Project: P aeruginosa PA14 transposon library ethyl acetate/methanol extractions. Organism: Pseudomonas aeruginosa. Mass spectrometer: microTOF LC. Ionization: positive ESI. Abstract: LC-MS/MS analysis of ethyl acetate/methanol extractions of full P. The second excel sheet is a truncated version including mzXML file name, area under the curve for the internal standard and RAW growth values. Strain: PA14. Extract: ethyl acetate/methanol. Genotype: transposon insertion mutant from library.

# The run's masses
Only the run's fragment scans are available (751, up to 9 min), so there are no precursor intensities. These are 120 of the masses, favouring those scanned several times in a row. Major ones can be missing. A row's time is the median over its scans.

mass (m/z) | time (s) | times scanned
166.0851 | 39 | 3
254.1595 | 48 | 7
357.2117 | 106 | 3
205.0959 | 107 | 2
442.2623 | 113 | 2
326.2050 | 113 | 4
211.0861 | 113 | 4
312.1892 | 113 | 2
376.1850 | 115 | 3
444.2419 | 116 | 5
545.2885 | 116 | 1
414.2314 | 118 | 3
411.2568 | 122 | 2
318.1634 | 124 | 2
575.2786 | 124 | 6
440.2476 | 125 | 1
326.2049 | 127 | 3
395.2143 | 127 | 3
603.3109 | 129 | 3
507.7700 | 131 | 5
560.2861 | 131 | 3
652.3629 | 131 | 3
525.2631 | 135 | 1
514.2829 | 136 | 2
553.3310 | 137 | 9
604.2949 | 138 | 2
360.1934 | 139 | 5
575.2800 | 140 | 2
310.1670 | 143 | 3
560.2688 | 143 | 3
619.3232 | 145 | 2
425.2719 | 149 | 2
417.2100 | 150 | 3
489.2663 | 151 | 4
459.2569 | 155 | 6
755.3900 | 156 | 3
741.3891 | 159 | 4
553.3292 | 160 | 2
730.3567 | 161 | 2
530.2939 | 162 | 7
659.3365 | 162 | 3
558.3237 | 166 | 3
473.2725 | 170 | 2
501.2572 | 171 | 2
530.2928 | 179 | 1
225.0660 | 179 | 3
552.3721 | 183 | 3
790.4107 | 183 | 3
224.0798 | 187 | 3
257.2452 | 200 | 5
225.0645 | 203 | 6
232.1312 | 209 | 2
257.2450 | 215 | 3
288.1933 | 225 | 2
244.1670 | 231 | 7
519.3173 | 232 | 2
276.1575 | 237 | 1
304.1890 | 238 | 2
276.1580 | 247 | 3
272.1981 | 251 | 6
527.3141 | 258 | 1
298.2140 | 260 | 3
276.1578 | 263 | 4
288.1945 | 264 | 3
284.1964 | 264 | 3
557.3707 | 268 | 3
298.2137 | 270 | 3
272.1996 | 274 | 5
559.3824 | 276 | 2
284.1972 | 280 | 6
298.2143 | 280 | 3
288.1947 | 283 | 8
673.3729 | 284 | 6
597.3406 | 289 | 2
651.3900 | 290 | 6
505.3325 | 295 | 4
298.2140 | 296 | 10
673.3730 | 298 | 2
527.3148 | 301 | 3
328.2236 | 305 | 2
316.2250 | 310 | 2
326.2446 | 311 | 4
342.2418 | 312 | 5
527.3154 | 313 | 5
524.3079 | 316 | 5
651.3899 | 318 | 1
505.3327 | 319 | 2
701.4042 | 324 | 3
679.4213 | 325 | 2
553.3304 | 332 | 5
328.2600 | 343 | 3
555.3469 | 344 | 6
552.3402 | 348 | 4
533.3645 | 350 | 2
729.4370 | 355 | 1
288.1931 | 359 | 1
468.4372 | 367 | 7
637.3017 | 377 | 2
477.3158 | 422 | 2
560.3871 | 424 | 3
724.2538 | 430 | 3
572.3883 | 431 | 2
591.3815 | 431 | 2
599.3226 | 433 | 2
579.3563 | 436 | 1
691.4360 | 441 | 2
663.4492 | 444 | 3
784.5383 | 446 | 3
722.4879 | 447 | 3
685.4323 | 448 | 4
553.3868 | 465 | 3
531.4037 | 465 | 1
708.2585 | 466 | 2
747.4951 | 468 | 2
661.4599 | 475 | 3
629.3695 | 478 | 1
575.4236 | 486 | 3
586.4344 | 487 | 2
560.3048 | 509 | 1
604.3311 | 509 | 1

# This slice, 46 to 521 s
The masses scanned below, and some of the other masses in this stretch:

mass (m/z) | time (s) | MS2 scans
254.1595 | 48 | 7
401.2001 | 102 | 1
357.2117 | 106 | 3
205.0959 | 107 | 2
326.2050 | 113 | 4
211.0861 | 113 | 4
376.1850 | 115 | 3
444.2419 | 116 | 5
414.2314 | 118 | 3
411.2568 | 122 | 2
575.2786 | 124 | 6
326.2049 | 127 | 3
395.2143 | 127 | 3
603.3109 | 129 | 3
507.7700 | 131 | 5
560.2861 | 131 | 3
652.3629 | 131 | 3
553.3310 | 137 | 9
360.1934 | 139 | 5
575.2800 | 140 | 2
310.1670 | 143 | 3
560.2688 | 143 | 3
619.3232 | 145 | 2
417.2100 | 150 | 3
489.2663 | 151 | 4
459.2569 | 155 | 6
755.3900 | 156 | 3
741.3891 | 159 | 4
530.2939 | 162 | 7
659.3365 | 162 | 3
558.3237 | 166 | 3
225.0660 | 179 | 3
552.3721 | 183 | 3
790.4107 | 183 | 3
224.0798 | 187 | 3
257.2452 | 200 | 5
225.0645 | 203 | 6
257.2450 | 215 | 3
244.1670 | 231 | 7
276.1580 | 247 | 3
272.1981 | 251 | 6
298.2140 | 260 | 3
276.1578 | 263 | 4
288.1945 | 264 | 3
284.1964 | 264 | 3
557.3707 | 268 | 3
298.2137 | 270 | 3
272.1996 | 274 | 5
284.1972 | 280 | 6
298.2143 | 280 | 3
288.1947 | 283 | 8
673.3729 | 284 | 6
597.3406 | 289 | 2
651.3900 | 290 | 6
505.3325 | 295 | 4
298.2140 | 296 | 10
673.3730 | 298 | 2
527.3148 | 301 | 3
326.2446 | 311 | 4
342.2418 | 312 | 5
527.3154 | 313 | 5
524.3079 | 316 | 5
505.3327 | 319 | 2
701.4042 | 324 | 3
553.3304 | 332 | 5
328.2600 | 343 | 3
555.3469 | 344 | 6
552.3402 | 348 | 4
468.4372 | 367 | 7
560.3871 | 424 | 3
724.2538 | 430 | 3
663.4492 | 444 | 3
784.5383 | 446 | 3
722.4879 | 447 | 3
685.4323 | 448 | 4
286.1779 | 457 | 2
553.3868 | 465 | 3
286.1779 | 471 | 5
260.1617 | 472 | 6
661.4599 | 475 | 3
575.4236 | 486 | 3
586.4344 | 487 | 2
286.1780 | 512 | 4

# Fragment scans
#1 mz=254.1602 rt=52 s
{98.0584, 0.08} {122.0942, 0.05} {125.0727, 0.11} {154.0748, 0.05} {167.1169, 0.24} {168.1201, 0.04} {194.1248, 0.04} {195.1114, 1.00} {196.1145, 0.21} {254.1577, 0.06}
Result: Tentative composition C11H20N5O2+. This scan alone may not settle the call.
Candidates for C11H19N5O2 [M+H]+, with the chance of each: Verpacamide A, NC(N)=NCCCC1NC(=O)C2CCCN2C1=O 0.21; not listed 0.79
Peak formulas, by exact mass: 122.0942 = C3H12N3O2+ loss of C8H8N2; 125.0727 = C6H9N2O+ loss of C5H11N3O; 167.1169 = C9H15N2O+ loss of C2H5N3O

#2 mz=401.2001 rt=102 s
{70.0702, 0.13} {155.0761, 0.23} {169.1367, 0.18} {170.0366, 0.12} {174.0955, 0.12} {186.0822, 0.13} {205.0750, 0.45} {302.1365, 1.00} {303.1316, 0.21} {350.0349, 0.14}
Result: Ion C17H29N4O7+, likely [M+H]+ of C17H28N4O7; structure open. Likely class: Polypeptides. This scan alone may not settle the call.
Candidates for C17H28N4O7 [M+H]+, with the chance of each: CC(C)C(N)C(=O)N1CCCC1C(=O)NCC(=O)NC(CCC(=O)O)C(=O)O (in silico) 0.16; not listed 0.84
Peak formulas, by exact mass: 205.0750 = C14H9N2+; 302.1365 = C12H20N3O6+ loss of C5H9NO

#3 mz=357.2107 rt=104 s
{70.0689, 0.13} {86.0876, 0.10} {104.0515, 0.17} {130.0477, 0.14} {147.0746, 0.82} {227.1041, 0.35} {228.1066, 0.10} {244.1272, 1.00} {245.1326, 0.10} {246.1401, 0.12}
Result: Tentatively Ile-Pro-Gln, CCC(C)C(N)C(=O)N1CCCC1C(=O)NC(CCC(N)=O)C(=O)O or a related isomer (C16H28N4O5, [M+H]+).
Candidates for C16H28N4O5 [M+H]+, with the chance of each: Ile-Pro-Gln, CCC(C)C(N)C(=O)N1CCCC1C(=O)NC(CCC(N)=O)C(=O)O 0.38; Leu-Pro-Gln, CC(C)CC(N)C(=O)N1CCCC1C(=O)NC(CCC(N)=O)C(=O)O 0.20; not listed 0.42
Peak formulas, by exact mass: 147.0746 = C5H11N2O3+; 244.1272 = C10H18N3O4+ loss of C6H11NO

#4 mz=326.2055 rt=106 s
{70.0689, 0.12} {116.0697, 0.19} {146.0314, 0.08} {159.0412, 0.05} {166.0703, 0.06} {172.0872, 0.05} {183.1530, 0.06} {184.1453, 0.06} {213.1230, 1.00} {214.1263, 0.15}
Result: Tentatively Ile-Pro-Pro, CCC(C)C(N)C(=O)N1CCCC1C(=O)N1CCCC1C(=O)O or a related isomer (C16H27N3O4, [M+H]+). Likely class: Polypeptides.
Candidates for C16H27N3O4 [M+H]+, with the chance of each: Ile-Pro-Pro, CCC(C)C(N)C(=O)N1CCCC1C(=O)N1CCCC1C(=O)O 0.33; Leu-Pro-Pro, CC(C)CC(N)C(=O)N1CCCC1C(=O)N1CCCC1C(=O)O 0.30; not listed 0.37
Peak formulas, by exact mass: 116.0697 = C5H10NO2+; 159.0412 = C5H7N2O4+ loss of C11H21N; 172.0872 = C10H10N3+; 184.1453 = C9H18N3O+ loss of C7H10O3; 213.1230 = C10H17N2O3+ loss of C6H11NO

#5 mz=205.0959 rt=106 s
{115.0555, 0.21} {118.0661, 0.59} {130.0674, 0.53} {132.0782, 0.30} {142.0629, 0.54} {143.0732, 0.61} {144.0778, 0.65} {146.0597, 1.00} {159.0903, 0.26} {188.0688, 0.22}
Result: Likely Tryptophan, NC(Cc1c[nH]c2ccccc12)C(=O)O (C11H12N2O2, [M+H]+). Likely class: Indoles and derivatives.
Candidates for C11H12N2O2 [M+H]+, with the chance of each: Tryptophan, NC(Cc1c[nH]c2ccccc12)C(=O)O 0.70; not listed 0.30
Peak formulas, by exact mass: 115.0555 = C9H7+ loss of C2H6N2O2; 118.0661 = C8H8N+ (piece *c1c[nH]c2ccccc12); 146.0597 = C9H8NO+ loss of C2H5NO; 159.0903 = C10H11N2+ tryptophan immonium; 188.0688 = C11H10NO2+ loss of NH3

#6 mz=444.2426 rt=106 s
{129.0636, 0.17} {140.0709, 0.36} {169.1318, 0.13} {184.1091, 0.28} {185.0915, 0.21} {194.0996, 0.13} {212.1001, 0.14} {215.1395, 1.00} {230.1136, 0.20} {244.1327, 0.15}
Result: Ion C19H34N5O7+, likely [M+H]+ of C19H33N5O7; structure open. This scan alone may not settle the call.
Peak formulas, by exact mass: 140.0709 = C7H10NO2+; 184.1091 = C8H14N3O2+; 185.0915 = C8H13N2O3+; 215.1395 = C10H19N2O3+; 230.1136 = C9H16N3O4+; 244.1327 = C15H18NO2+

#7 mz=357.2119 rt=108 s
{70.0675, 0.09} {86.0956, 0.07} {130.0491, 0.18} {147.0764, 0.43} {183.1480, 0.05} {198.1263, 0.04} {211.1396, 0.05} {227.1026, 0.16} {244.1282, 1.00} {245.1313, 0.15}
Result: Tentatively Ile-Pro-Gln, CCC(C)C(N)C(=O)N1CCCC1C(=O)NC(CCC(N)=O)C(=O)O or a related isomer (C16H28N4O5, [M+H]+).
Candidates for C16H28N4O5 [M+H]+, with the chance of each: Ile-Pro-Gln, CCC(C)C(N)C(=O)N1CCCC1C(=O)NC(CCC(N)=O)C(=O)O 0.38; Leu-Pro-Gln, CC(C)CC(N)C(=O)N1CCCC1C(=O)NC(CCC(N)=O)C(=O)O 0.20; not listed 0.42
Peak formulas, by exact mass: 86.0956 = C5H12N+; 130.0491 = C5H8NO3+; 147.0764 = C5H11N2O3+; 183.1480 = C10H19N2O+ loss of C6H10N2O4; 211.1396 = C6H19N4O4+ loss of C10H10O; 227.1026 = C10H15N2O4+ loss of C6H14N2O; 244.1282 = C10H18N3O4+ loss of C6H11NO

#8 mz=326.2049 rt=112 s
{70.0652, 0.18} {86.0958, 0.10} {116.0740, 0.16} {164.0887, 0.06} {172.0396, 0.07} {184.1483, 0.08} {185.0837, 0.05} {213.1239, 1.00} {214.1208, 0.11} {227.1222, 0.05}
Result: Tentatively Ile-Pro-Pro, CCC(C)C(N)C(=O)N1CCCC1C(=O)N1CCCC1C(=O)O or a related isomer (C16H27N3O4, [M+H]+).
Candidates for C16H27N3O4 [M+H]+, with the chance of each: Ile-Pro-Pro, CCC(C)C(N)C(=O)N1CCCC1C(=O)N1CCCC1C(=O)O 0.33; Leu-Pro-Pro, CC(C)CC(N)C(=O)N1CCCC1C(=O)N1CCCC1C(=O)O 0.30; not listed 0.37
Peak formulas, by exact mass: 70.0652 = C4H8N+; 86.0958 = C5H12N+; 172.0396 = C10H6NO2+; 213.1239 = C10H17N2O3+ loss of C6H11NO

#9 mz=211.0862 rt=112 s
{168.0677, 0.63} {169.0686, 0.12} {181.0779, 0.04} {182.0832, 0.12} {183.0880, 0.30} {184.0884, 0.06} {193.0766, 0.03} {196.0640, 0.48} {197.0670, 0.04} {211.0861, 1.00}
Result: Likely Pyocyanin, C[n+]1c2ccccc2nc2c([O-])cccc21 (C13H10N2O, [M+H]+). Likely class: Diazanaphthalenes.
Candidates for C13H10N2O [M+H]+, with the chance of each: Pyocyanin, C[n+]1c2ccccc2nc2c([O-])cccc21 0.89; not listed 0.11
Peak formulas, by exact mass: 181.0779 = C12H9N2+ loss of CH2O; 193.0766 = C13H9N2+ loss of H2O; 211.0861 = C13H11N2O+ precursor

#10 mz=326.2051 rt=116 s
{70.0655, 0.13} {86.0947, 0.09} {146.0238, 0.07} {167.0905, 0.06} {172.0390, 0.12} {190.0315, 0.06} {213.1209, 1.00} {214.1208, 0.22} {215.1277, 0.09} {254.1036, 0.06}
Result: Ion C16H28N3O4+, likely [M+H]+ of C16H27N3O4; structure open. This scan alone may not settle the call.
Candidates for C16H27N3O4 [M+H]+, with the chance of each: Ile-Pro-Pro, CCC(C)C(N)C(=O)N1CCCC1C(=O)N1CCCC1C(=O)O 0.28; Leu-Pro-Pro, CC(C)CC(N)C(=O)N1CCCC1C(=O)N1CCCC1C(=O)O 0.26; not listed 0.46
Peak formulas, by exact mass: 70.0655 = C4H8N+; 86.0947 = C5H12N+; 172.0390 = C10H6NO2+; 213.1209 = C10H17N2O3+ loss of C6H11NO

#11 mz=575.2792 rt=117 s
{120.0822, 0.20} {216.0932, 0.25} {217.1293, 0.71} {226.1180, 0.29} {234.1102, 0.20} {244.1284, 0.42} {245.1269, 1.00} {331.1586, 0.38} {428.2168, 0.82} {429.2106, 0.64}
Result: Tentatively NC(=O)CCC(NC(=O)C1CCCN1C(=O)C1CCCN1C(=O)C(N)Cc1ccccc1)C(=O)NC(CO)C(=O)O or a related isomer (C27H38N6O8, [M+H]+). This scan alone may not settle the call.
Peak formulas, by exact mass: 120.0822 = C8H10N+; 217.1293 = C8H17N4O3+; 226.1180 = C10H16N3O3+; 244.1284 = C10H18N3O4+

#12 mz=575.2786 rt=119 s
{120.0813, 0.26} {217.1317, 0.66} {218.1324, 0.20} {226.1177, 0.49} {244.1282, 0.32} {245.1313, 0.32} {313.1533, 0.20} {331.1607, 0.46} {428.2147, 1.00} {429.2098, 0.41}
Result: Tentatively NC(=O)CCC(NC(=O)C1CCCN1C(=O)C1CCCN1C(=O)C(N)Cc1ccccc1)C(=O)NC(CO)C(=O)O or a related isomer (C27H38N6O8, [M+H]+). This scan alone may not settle the call.
Peak formulas, by exact mass: 120.0813 = C8H10N+; 226.1177 = C10H16N3O3+; 244.1282 = C10H18N3O4+

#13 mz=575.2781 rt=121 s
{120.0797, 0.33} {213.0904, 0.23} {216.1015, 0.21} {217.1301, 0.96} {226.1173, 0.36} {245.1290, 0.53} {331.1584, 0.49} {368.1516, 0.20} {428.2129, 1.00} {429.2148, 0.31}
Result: Tentatively NC(=O)CCC(NC(=O)C1CCCN1C(=O)C1CCCN1C(=O)C(N)Cc1ccccc1)C(=O)NC(CO)C(=O)O or a related isomer (C27H38N6O8, [M+H]+). Likely class: Polypeptides. This scan alone may not settle the call.
Peak formulas, by exact mass: 120.0797 = C8H10N+; 216.1015 = C13H14NO2+; 217.1301 = C8H17N4O3+; 226.1173 = C10H16N3O3+; 245.1290 = C14H17N2O2+; 368.1516 = C21H22NO5+

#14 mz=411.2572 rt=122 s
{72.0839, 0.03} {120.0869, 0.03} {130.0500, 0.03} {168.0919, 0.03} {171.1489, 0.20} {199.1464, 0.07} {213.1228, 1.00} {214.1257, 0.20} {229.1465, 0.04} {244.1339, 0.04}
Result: Ion C20H35N4O5+, likely [M+H]+ of C20H34N4O5; structure open. This scan alone may not settle the call.
Candidates for C20H34N4O5 [M+H]+, with the chance of each: CC(C)C(N)C(=O)NC(C(=O)N1CCCC1C(=O)N1CCCC1C(=O)O)C(C)C 0.49; not listed 0.51
Peak formulas, by exact mass: 171.1489 = C9H19N2O+; 213.1228 = C10H17N2O3+ loss of C10H18N2O2

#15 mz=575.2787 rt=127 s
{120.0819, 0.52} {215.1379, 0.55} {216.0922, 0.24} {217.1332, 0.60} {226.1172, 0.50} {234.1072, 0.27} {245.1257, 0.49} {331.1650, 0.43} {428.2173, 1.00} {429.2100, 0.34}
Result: Tentatively NC(=O)CCC(NC(=O)C1CCCN1C(=O)C1CCCN1C(=O)C(N)Cc1ccccc1)C(=O)NC(CO)C(=O)O or a related isomer (C27H38N6O8, [M+H]+). This scan alone may not settle the call.
Peak formulas, by exact mass: 120.0819 = C8H10N+; 215.1379 = C10H19N2O3+; 217.1332 = C13H17N2O+; 234.1072 = C8H16N3O5+

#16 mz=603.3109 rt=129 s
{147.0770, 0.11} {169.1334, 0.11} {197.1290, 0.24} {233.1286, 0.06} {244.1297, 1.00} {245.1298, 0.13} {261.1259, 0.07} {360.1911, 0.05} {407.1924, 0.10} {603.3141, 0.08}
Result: Likely CC(C)C(N)C(=O)N1CCCC1C(=O)NC(Cc1ccc(O)cc1)C(=O)N1CCCC1C(=O)NC(CCC(N)=O)C(=O)O or a close isomer (C29H42N6O8, [M+H]+). Likely class: Polypeptides.
Peak formulas, by exact mass: 147.0770 = C5H11N2O3+; 169.1334 = C9H17N2O+; 197.1290 = C10H17N2O2+; 233.1286 = C13H17N2O2+; 244.1297 = C10H18N3O4+; 603.3141 = C29H43N6O8+ precursor

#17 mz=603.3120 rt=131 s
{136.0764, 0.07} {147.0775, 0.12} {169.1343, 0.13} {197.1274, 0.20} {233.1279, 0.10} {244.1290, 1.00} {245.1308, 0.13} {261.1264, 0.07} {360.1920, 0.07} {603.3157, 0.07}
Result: Likely CC(C)C(N)C(=O)N1CCCC1C(=O)NC(Cc1ccc(O)cc1)C(=O)N1CCCC1C(=O)NC(CCC(N)=O)C(=O)O or a close isomer (C29H42N6O8, [M+H]+).
Peak formulas, by exact mass: 136.0764 = C8H10NO+; 147.0775 = C5H11N2O3+; 169.1343 = C9H17N2O+; 197.1274 = C10H17N2O2+; 233.1279 = C13H17N2O2+; 244.1290 = C10H18N3O4+; 603.3157 = C29H43N6O8+ precursor

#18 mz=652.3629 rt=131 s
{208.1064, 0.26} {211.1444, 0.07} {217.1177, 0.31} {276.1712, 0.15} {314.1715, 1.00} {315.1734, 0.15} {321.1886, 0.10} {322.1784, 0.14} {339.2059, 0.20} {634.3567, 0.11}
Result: Ion C30H50N7O9+, likely [M+H]+ of C30H49N7O9; structure open. Likely class: Polypeptides.
Candidates for C30H49N7O9 [M+H]+, with the chance of each: CC(C)CC(NC(=O)C1CCCN1C(=O)C(N)CCC(N)=O)C(=O)N1CCCC1C(=O)N1CCCC1C(=O)NC(C(=O)O)C(C)O (in silico) 0.13; not listed 0.87
Peak formulas, by exact mass: 211.1444 = C11H19N2O2+; 276.1712 = C15H22N3O2+; 634.3567 = C30H48N7O8+ loss of H2O

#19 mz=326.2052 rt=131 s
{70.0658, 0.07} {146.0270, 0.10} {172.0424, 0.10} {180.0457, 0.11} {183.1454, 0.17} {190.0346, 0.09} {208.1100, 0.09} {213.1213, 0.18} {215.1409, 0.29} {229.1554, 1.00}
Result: Ion C16H28N3O4+, likely [M+H]+ of C16H27N3O4; structure open. This scan alone may not settle the call.
Candidates for C16H27N3O4 [M+H]+, with the chance of each: Ile-Pro-Pro, CCC(C)C(N)C(=O)N1CCCC1C(=O)N1CCCC1C(=O)O 0.25; Leu-Pro-Pro, CC(C)CC(N)C(=O)N1CCCC1C(=O)N1CCCC1C(=O)O 0.24; not listed 0.51
Peak formulas, by exact mass: 70.0658 = C4H8N+; 213.1213 = C10H17N2O3+ loss of C6H11NO; 229.1554 = C11H21N2O3+ loss of C5H7NO

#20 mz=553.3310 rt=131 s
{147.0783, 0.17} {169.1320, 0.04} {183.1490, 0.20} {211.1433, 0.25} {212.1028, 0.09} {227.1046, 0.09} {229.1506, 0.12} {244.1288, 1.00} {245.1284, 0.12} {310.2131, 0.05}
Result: Tentative composition C26H45N6O7+. This scan alone may not settle the call.
Peak formulas, by exact mass: 183.1490 = C10H19N2O+; 211.1433 = C11H19N2O2+; 212.1028 = C9H14N3O3+; 244.1288 = C10H18N3O4+; 245.1284 = C14H17N2O2+

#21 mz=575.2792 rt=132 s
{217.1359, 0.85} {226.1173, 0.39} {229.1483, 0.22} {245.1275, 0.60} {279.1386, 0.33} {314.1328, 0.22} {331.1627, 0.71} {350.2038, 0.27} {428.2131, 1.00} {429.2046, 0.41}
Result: Tentatively NC(=O)CCC(NC(=O)C1CCCN1C(=O)C1CCCN1C(=O)C(N)Cc1ccccc1)C(=O)NC(CO)C(=O)O or a related isomer (C27H38N6O8, [M+H]+). Likely class: Polypeptides. This scan alone may not settle the call.
Peak formulas, by exact mass: 217.1359 = C13H17N2O+; 226.1173 = C10H16N3O3+; 245.1275 = C14H17N2O2+

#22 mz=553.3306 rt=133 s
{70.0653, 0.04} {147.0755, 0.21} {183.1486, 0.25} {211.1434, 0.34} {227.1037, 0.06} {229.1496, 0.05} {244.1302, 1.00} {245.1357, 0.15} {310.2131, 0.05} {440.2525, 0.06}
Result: Tentatively CC(C)CC(N)C(=O)N1CCCC1C(=O)NC(C(=O)N1CCCC1C(=O)NC(CCC(N)=O)C(=O)O)C(C)C or a related isomer (C26H44N6O7, [M+H]+).
Peak formulas, by exact mass: 70.0653 = C4H8N+; 147.0755 = C5H11N2O3+; 183.1486 = C10H19N2O+; 211.1434 = C11H19N2O2+; 244.1302 = C10H18N3O4+

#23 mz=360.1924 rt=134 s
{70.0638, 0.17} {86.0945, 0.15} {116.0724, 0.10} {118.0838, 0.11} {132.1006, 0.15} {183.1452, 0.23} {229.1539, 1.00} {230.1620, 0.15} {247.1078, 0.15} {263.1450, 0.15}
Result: Ion C16H30N3O4S+, likely [M+H]+ of C16H29N3O4S; structure open. This scan alone may not settle the call.
Candidates for C16H29N3O4S [M+H]+, with the chance of each: Met-Pro-Leu, CSCCC(N)C(=O)N1CCCC1C(=O)NC(CC(C)C)C(=O)O 0.14; Met-Pro-Ile, CCC(C)C(NC(=O)C1CCCN1C(=O)C(N)CCSC)C(=O)O 0.12; not listed 0.74
Peak formulas, by exact mass: 70.0638 = C4H8N+; 86.0945 = C5H12N+; 116.0724 = C5H10NO2+; 132.1006 = C6H14NO2+; 229.1539 = C11H21N2O3+ loss of C5H9NOS

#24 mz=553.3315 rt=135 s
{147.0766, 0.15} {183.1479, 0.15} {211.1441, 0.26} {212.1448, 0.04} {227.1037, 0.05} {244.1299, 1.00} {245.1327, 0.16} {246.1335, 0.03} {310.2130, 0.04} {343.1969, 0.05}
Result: Tentatively CC(C)CC(N)C(=O)N1CCCC1C(=O)NC(C(=O)N1CCCC1C(=O)NC(CCC(N)=O)C(=O)O)C(C)C or a related isomer (C26H44N6O7, [M+H]+).
Peak formulas, by exact mass: 147.0766 = C5H11N2O3+; 211.1441 = C11H19N2O2+; 244.1299 = C10H18N3O4+

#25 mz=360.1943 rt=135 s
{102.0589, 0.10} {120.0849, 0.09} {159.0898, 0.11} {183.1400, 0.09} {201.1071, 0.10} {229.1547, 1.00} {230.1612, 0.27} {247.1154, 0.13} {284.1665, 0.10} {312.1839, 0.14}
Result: Tentative composition C16H30N3O4S+. This scan alone may not settle the call.
Candidates for C16H29N3O4S [M+H]+, with the chance of each: Met-Pro-Ile, CCC(C)C(NC(=O)C1CCCN1C(=O)C(N)CCSC)C(=O)O 0.21; Met-Pro-Leu, CSCCC(N)C(=O)N1CCCC1C(=O)NC(CC(C)C)C(=O)O 0.08; Leu-Pro-Met, CSCCC(NC(=O)C1CCCN1C(=O)C(N)CC(C)C)C(=O)O 0.03; not listed 0.68
Peak formulas, by exact mass: 120.0849 = C5H14NS+; 183.1400 = C11H19O2+ loss of C5H11N3O2S; 201.1071 = C9H17N2OS+ loss of C7H13NO3; 229.1547 = C11H21N2O3+ loss of C5H9NOS; 247.1154 = C15H19OS+

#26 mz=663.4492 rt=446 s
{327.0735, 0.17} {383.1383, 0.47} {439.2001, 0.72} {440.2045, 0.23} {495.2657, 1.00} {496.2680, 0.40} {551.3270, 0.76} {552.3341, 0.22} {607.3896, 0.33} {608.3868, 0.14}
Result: Likely Tris(2,4-di-tert-butylphenyl)phosphate, CC(C)(C)c1ccc(OP(=O)(Oc2ccc(C(C)(C)C)cc2C(C)(C)C)Oc2ccc(C(C)(C)C)cc2C(C)(C)C)c(C(C)(C)C)c1 (C42H63O4P, [M+H]+). Likely class: Organic phosphoric acids and derivatives.
Candidates for C42H63O4P [M+H]+, with the chance of each: Tris(2,4-di-tert-butylphenyl)phosphate, CC(C)(C)c1ccc(OP(=O)(Oc2ccc(C(C)(C)C)cc2C(C)(C)C)Oc2ccc(C(C)(C)C)cc2C(C)(C)C)c(C(C)(C)C)c1 0.84; not listed 0.16
Peak formulas, by exact mass: 383.1383 = C22H24O4P+; 439.2001 = C26H32O4P+; 495.2657 = C30H40O4P+ loss of C12H24; 551.3270 = C34H48O4P+ loss of C8H16; 607.3896 = C38H56O4P+ loss of C4H8

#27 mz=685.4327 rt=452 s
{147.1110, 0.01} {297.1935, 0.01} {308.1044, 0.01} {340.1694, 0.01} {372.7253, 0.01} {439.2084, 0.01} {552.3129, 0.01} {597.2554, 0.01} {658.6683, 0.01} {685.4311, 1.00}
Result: Appears at about the same time as scan 26, and the two masses fit one molecule, C42H63O4P, as [M+H]+ there and [M+Na]+ here. So this ion is probably C42H63NaO4P+.

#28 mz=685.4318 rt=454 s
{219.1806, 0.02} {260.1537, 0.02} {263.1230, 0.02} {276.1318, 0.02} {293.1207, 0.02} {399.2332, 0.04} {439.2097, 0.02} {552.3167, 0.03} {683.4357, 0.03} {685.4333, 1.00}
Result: Appears at about the same time as scan 26, and together they fit one molecule, C42H63O4P, as [M+H]+ there and [M+Na]+ here. The ion is then C42H63NaO4P+.

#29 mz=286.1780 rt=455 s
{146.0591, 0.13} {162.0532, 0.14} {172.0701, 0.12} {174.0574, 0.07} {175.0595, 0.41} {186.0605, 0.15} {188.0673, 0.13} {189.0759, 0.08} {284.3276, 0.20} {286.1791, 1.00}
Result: Tentative composition C18H24NO2+. This scan alone may not settle the call.

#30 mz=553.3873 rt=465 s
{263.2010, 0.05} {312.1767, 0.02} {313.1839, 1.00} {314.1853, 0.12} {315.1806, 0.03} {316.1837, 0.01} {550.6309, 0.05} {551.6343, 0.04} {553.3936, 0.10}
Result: Ion C30H58NaO5S+, likely [M+Na]+ of C30H58O5S; structure open.
Candidates for C30H58O5S [M+Na]+, with the chance of each: Didodecyl 3,3'-sulphinylbispropionate, CCCCCCCCCCCCOC(=O)CC[S+]([O-])CCC(=O)OCCCCCCCCCCCC 0.37; not listed 0.63

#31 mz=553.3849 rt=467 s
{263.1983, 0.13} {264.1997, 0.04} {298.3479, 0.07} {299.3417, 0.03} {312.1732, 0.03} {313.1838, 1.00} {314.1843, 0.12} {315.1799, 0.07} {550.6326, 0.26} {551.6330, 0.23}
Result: Tentative composition C30H58NaO5S+.
Candidates for C30H58O5S [M+Na]+, with the chance of each: Didodecyl 3,3'-sulphinylbispropionate, CCCCCCCCCCCCOC(=O)CC[S+]([O-])CCC(=O)OCCCCCCCCCCCC 0.37; not listed 0.63

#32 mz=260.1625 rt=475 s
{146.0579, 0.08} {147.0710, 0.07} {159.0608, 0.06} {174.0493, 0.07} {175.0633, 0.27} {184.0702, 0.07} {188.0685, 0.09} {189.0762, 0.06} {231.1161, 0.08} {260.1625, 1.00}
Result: Tentative composition C16H22NO2+.

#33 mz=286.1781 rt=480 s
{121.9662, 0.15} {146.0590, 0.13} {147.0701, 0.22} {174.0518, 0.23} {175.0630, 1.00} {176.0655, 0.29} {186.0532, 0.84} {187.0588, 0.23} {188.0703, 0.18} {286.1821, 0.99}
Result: Tentative composition C18H24NO2+. This scan alone may not settle the call.
Candidates for C18H23NO2 [M+H]+, with the chance of each: 1-hydroxy-2-(non-1-en-1-yl)quinolin-4-one, CCCCCCCC=Cc1cc(=O)c2ccccc2n1O 0.22; 1-hydroxy-2-[(E)-non-2-enyl]quinolin-4-one, CCCCCCC=CCc1cc(=O)c2ccccc2n1O 0.05; not listed 0.73
Peak formulas, by exact mass: 146.0590 = C9H8NO+ loss of C9H16O; 186.0532 = C11H8NO2+ loss of C7H16; 188.0703 = C11H10NO2+ loss of C7H14; 286.1821 = C18H24NO2+ precursor

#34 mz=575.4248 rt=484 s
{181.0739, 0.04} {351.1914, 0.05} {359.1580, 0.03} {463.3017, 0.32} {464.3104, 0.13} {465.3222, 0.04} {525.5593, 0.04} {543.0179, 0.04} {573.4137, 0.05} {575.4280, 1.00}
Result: Tentative composition C33H60NaO6+. This scan alone may not settle the call.
Candidates for C33H60O6 [M+Na]+, with the chance of each: tris(2-ethylhexyl) cyclohexane-1,2,4-tricarboxylate, CCCCC(CC)COC(=O)C1CCC(C(=O)OCC(CC)CCCC)C(C(=O)OCC(CC)CCCC)C1 0.19; tris(2-ethylhexyl) cyclohexane-1,3,5-tricarboxylate, CCCCC(CC)COC(=O)C1CC(C(=O)OCC(CC)CCCC)CC(C(=O)OCC(CC)CCCC)C1 0.06; not listed 0.75
Peak formulas, by exact mass: 463.3017 = C25H44NaO6+ loss of C8H16; 575.4280 = C33H60NaO6+ precursor

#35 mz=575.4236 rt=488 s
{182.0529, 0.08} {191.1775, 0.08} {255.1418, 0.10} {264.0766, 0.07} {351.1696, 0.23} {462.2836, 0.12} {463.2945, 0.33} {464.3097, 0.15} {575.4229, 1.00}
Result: [M+H]+ of C37H54N2O3; best candidate, uncertain: CC=C(CC)Oc1c(OCCCCCCCC)c(=O)n(CCCCCCCC)c2cc(NCc3ccccc3)ccc12.
Candidates for C37H54N2O3 [M+H]+, with the chance of each: CC=C(CC)Oc1c(OCCCCCCCC)c(=O)n(CCCCCCCC)c2cc(NCc3ccccc3)ccc12 0.57; not listed 0.43
Peak formulas, by exact mass: 351.1696 = C21H23N2O3+; 463.2945 = C29H39N2O3+ loss of C8H16; 575.4229 = C37H55N2O3+ precursor

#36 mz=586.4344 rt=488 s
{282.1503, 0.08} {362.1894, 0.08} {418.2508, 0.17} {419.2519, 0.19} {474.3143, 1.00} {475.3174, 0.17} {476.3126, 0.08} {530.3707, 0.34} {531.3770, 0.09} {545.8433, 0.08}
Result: Tentative composition C36H61NO3P+. This scan alone may not settle the call.
Peak formulas, by exact mass: 362.1894 = C20H29NO3P+; 418.2508 = C24H37NO3P+ loss of C12H24; 474.3143 = C28H45NO3P+ loss of C8H16; 530.3707 = C32H53NO3P+ loss of C4H8

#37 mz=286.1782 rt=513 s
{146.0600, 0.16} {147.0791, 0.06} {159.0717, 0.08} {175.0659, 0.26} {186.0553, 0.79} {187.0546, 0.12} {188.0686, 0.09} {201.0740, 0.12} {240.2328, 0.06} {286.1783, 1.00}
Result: Ion C18H24NO2+, likely [M+H]+ of C18H23NO2; structure open. This scan alone may not settle the call.
Peak formulas, by exact mass: 146.0600 = C9H8NO+ loss of C9H16O; 147.0791 = C10H11O+ loss of C8H13NO; 186.0553 = C11H8NO2+ loss of C7H16; 188.0686 = C11H10NO2+ loss of C7H14; 286.1783 = C18H24NO2+ precursor

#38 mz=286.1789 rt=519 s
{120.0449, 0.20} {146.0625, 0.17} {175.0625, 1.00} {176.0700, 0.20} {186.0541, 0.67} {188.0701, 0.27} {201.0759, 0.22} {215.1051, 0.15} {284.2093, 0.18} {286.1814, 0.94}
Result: Tentative composition C18H24NO2+.
Candidates for C18H23NO2 [M+H]+, with the chance of each: 1-hydroxy-2-(non-1-en-1-yl)quinolin-4-one, CCCCCCCC=Cc1cc(=O)c2ccccc2n1O 0.34; not listed 0.66
Peak formulas, by exact mass: 120.0449 = C7H6NO+ loss of C11H18O; 176.0700 = C10H10NO2+ loss of C8H14; 186.0541 = C11H8NO2+ loss of C7H16; 188.0701 = C11H10NO2+ loss of C7H14; 215.1051 = C14H15O2+ loss of C4H9N; 286.1814 = C18H24NO2+ precursor

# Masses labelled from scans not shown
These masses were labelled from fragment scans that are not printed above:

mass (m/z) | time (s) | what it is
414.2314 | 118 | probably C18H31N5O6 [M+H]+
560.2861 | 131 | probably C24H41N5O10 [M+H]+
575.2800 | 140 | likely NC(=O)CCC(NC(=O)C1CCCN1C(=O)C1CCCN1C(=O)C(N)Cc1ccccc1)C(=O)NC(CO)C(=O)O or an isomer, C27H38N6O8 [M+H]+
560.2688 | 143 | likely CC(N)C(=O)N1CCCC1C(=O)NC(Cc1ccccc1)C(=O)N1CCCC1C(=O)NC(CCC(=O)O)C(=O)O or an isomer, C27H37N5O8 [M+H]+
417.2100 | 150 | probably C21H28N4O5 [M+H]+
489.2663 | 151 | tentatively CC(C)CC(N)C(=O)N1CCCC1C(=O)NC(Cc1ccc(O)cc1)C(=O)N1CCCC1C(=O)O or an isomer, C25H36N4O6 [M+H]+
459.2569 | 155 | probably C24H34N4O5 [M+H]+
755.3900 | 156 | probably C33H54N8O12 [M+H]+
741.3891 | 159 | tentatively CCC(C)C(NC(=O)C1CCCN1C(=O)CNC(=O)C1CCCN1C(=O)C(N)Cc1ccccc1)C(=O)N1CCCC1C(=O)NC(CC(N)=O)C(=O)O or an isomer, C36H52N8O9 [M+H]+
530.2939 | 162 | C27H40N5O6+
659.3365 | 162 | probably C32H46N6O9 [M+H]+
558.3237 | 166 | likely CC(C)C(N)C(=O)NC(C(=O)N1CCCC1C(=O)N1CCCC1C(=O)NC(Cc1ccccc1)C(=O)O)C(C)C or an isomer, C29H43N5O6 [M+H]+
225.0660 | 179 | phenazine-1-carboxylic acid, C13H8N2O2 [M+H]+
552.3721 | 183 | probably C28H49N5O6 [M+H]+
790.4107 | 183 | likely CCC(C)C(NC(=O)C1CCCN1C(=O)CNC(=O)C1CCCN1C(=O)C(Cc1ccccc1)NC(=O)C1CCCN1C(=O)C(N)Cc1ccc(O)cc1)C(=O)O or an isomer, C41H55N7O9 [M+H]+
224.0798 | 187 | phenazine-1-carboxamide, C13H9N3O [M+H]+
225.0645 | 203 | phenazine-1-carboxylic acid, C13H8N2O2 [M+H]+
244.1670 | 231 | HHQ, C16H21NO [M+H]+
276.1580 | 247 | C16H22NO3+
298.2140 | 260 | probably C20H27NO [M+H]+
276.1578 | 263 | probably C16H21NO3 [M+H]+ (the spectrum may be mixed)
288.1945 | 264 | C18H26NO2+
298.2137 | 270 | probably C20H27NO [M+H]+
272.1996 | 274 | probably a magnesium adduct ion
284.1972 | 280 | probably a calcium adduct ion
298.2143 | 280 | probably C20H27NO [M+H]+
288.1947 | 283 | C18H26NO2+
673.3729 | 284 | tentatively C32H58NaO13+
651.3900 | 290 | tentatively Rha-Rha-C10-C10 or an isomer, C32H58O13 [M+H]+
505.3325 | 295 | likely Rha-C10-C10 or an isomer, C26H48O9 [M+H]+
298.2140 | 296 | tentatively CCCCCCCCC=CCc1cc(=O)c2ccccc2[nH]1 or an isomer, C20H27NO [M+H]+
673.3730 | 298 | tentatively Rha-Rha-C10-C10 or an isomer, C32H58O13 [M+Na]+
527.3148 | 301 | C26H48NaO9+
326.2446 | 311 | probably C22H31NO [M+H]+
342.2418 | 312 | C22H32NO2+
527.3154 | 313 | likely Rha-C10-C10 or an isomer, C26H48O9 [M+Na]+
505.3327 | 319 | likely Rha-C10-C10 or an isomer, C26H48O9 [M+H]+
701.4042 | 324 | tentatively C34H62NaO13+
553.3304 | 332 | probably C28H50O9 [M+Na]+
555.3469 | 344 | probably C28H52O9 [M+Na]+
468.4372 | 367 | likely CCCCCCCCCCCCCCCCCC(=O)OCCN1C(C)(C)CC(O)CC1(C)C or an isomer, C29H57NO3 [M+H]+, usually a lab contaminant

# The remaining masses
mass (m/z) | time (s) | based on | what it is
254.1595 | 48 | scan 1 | tentatively C11H20N5O2+
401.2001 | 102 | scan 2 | probably C17H28N4O7 [M+H]+
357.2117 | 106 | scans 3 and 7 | tentatively Ile-Pro-Gln or an isomer, C16H28N4O5 [M+H]+
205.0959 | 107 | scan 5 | likely Tryptophan, C11H12N2O2 [M+H]+
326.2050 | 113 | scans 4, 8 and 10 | tentatively Ile-Pro-Pro or an isomer, C16H27N3O4 [M+H]+
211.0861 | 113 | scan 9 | likely Pyocyanin, C13H10N2O [M+H]+
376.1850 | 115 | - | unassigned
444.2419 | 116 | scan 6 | probably C19H33N5O7 [M+H]+
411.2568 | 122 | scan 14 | probably C20H34N4O5 [M+H]+
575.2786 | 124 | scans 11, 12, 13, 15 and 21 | tentatively NC(=O)CCC(NC(=O)C1CCCN1C(=O)C1CCCN1C(=O)C(N)Cc1ccccc1)C(=O)NC(CO)C(=O)O or an isomer, C27H38N6O8 [M+H]+
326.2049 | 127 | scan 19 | probably C16H27N3O4 [M+H]+
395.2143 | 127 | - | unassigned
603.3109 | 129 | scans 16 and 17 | likely CC(C)C(N)C(=O)N1CCCC1C(=O)NC(Cc1ccc(O)cc1)C(=O)N1CCCC1C(=O)NC(CCC(N)=O)C(=O)O or an isomer, C29H42N6O8 [M+H]+
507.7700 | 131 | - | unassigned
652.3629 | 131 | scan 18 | probably C30H49N7O9 [M+H]+
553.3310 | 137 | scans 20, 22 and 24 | tentatively CC(C)CC(N)C(=O)N1CCCC1C(=O)NC(C(=O)N1CCCC1C(=O)NC(CCC(N)=O)C(=O)O)C(C)C or an isomer, C26H44N6O7 [M+H]+
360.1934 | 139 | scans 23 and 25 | probably C16H29N3O4S [M+H]+
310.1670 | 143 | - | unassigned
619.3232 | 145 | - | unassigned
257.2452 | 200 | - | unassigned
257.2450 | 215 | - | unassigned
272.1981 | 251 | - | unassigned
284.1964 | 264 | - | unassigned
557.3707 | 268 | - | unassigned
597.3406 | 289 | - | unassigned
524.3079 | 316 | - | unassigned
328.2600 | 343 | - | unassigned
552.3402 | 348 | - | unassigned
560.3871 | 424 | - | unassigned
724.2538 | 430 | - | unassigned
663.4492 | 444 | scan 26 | likely Tris(2,4-di-tert-butylphenyl)phosphate, C42H63O4P [M+H]+, usually a lab contaminant
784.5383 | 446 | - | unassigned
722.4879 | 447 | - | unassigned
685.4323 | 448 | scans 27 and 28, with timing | probably [M+Na]+ of the molecule that gives 663.4492 (likely Tris(2,4-di-tert-butylphenyl)phosphate), usually a lab contaminant
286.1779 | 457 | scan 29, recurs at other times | tentatively C18H24NO2+ (perhaps background, or a peak's tail)
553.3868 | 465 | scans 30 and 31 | probably C30H58O5S [M+Na]+
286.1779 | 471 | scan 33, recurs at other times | tentatively C18H24NO2+ (perhaps background, or a peak's tail)
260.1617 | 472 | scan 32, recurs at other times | tentatively C16H22NO2+ (perhaps background, or a peak's tail)
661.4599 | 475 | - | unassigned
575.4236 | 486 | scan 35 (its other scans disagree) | tentatively CC=C(CC)Oc1c(OCCCCCCCC)c(=O)n(CCCCCCCC)c2cc(NCc3ccccc3)ccc12, C37H54N2O3 [M+H]+
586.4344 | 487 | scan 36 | tentatively C36H61NO3P+
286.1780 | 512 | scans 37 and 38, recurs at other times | probably C18H23NO2 [M+H]+ (perhaps background, or a peak's tail)

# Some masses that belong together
- At 444 s, 2 masses probably come from one molecule, likely Tris(2,4-di-tert-butylphenyl)phosphate (C42H63O4P), usually a lab contaminant: 663.4492 [M+H]+ and 685.4323 [M+Na]+.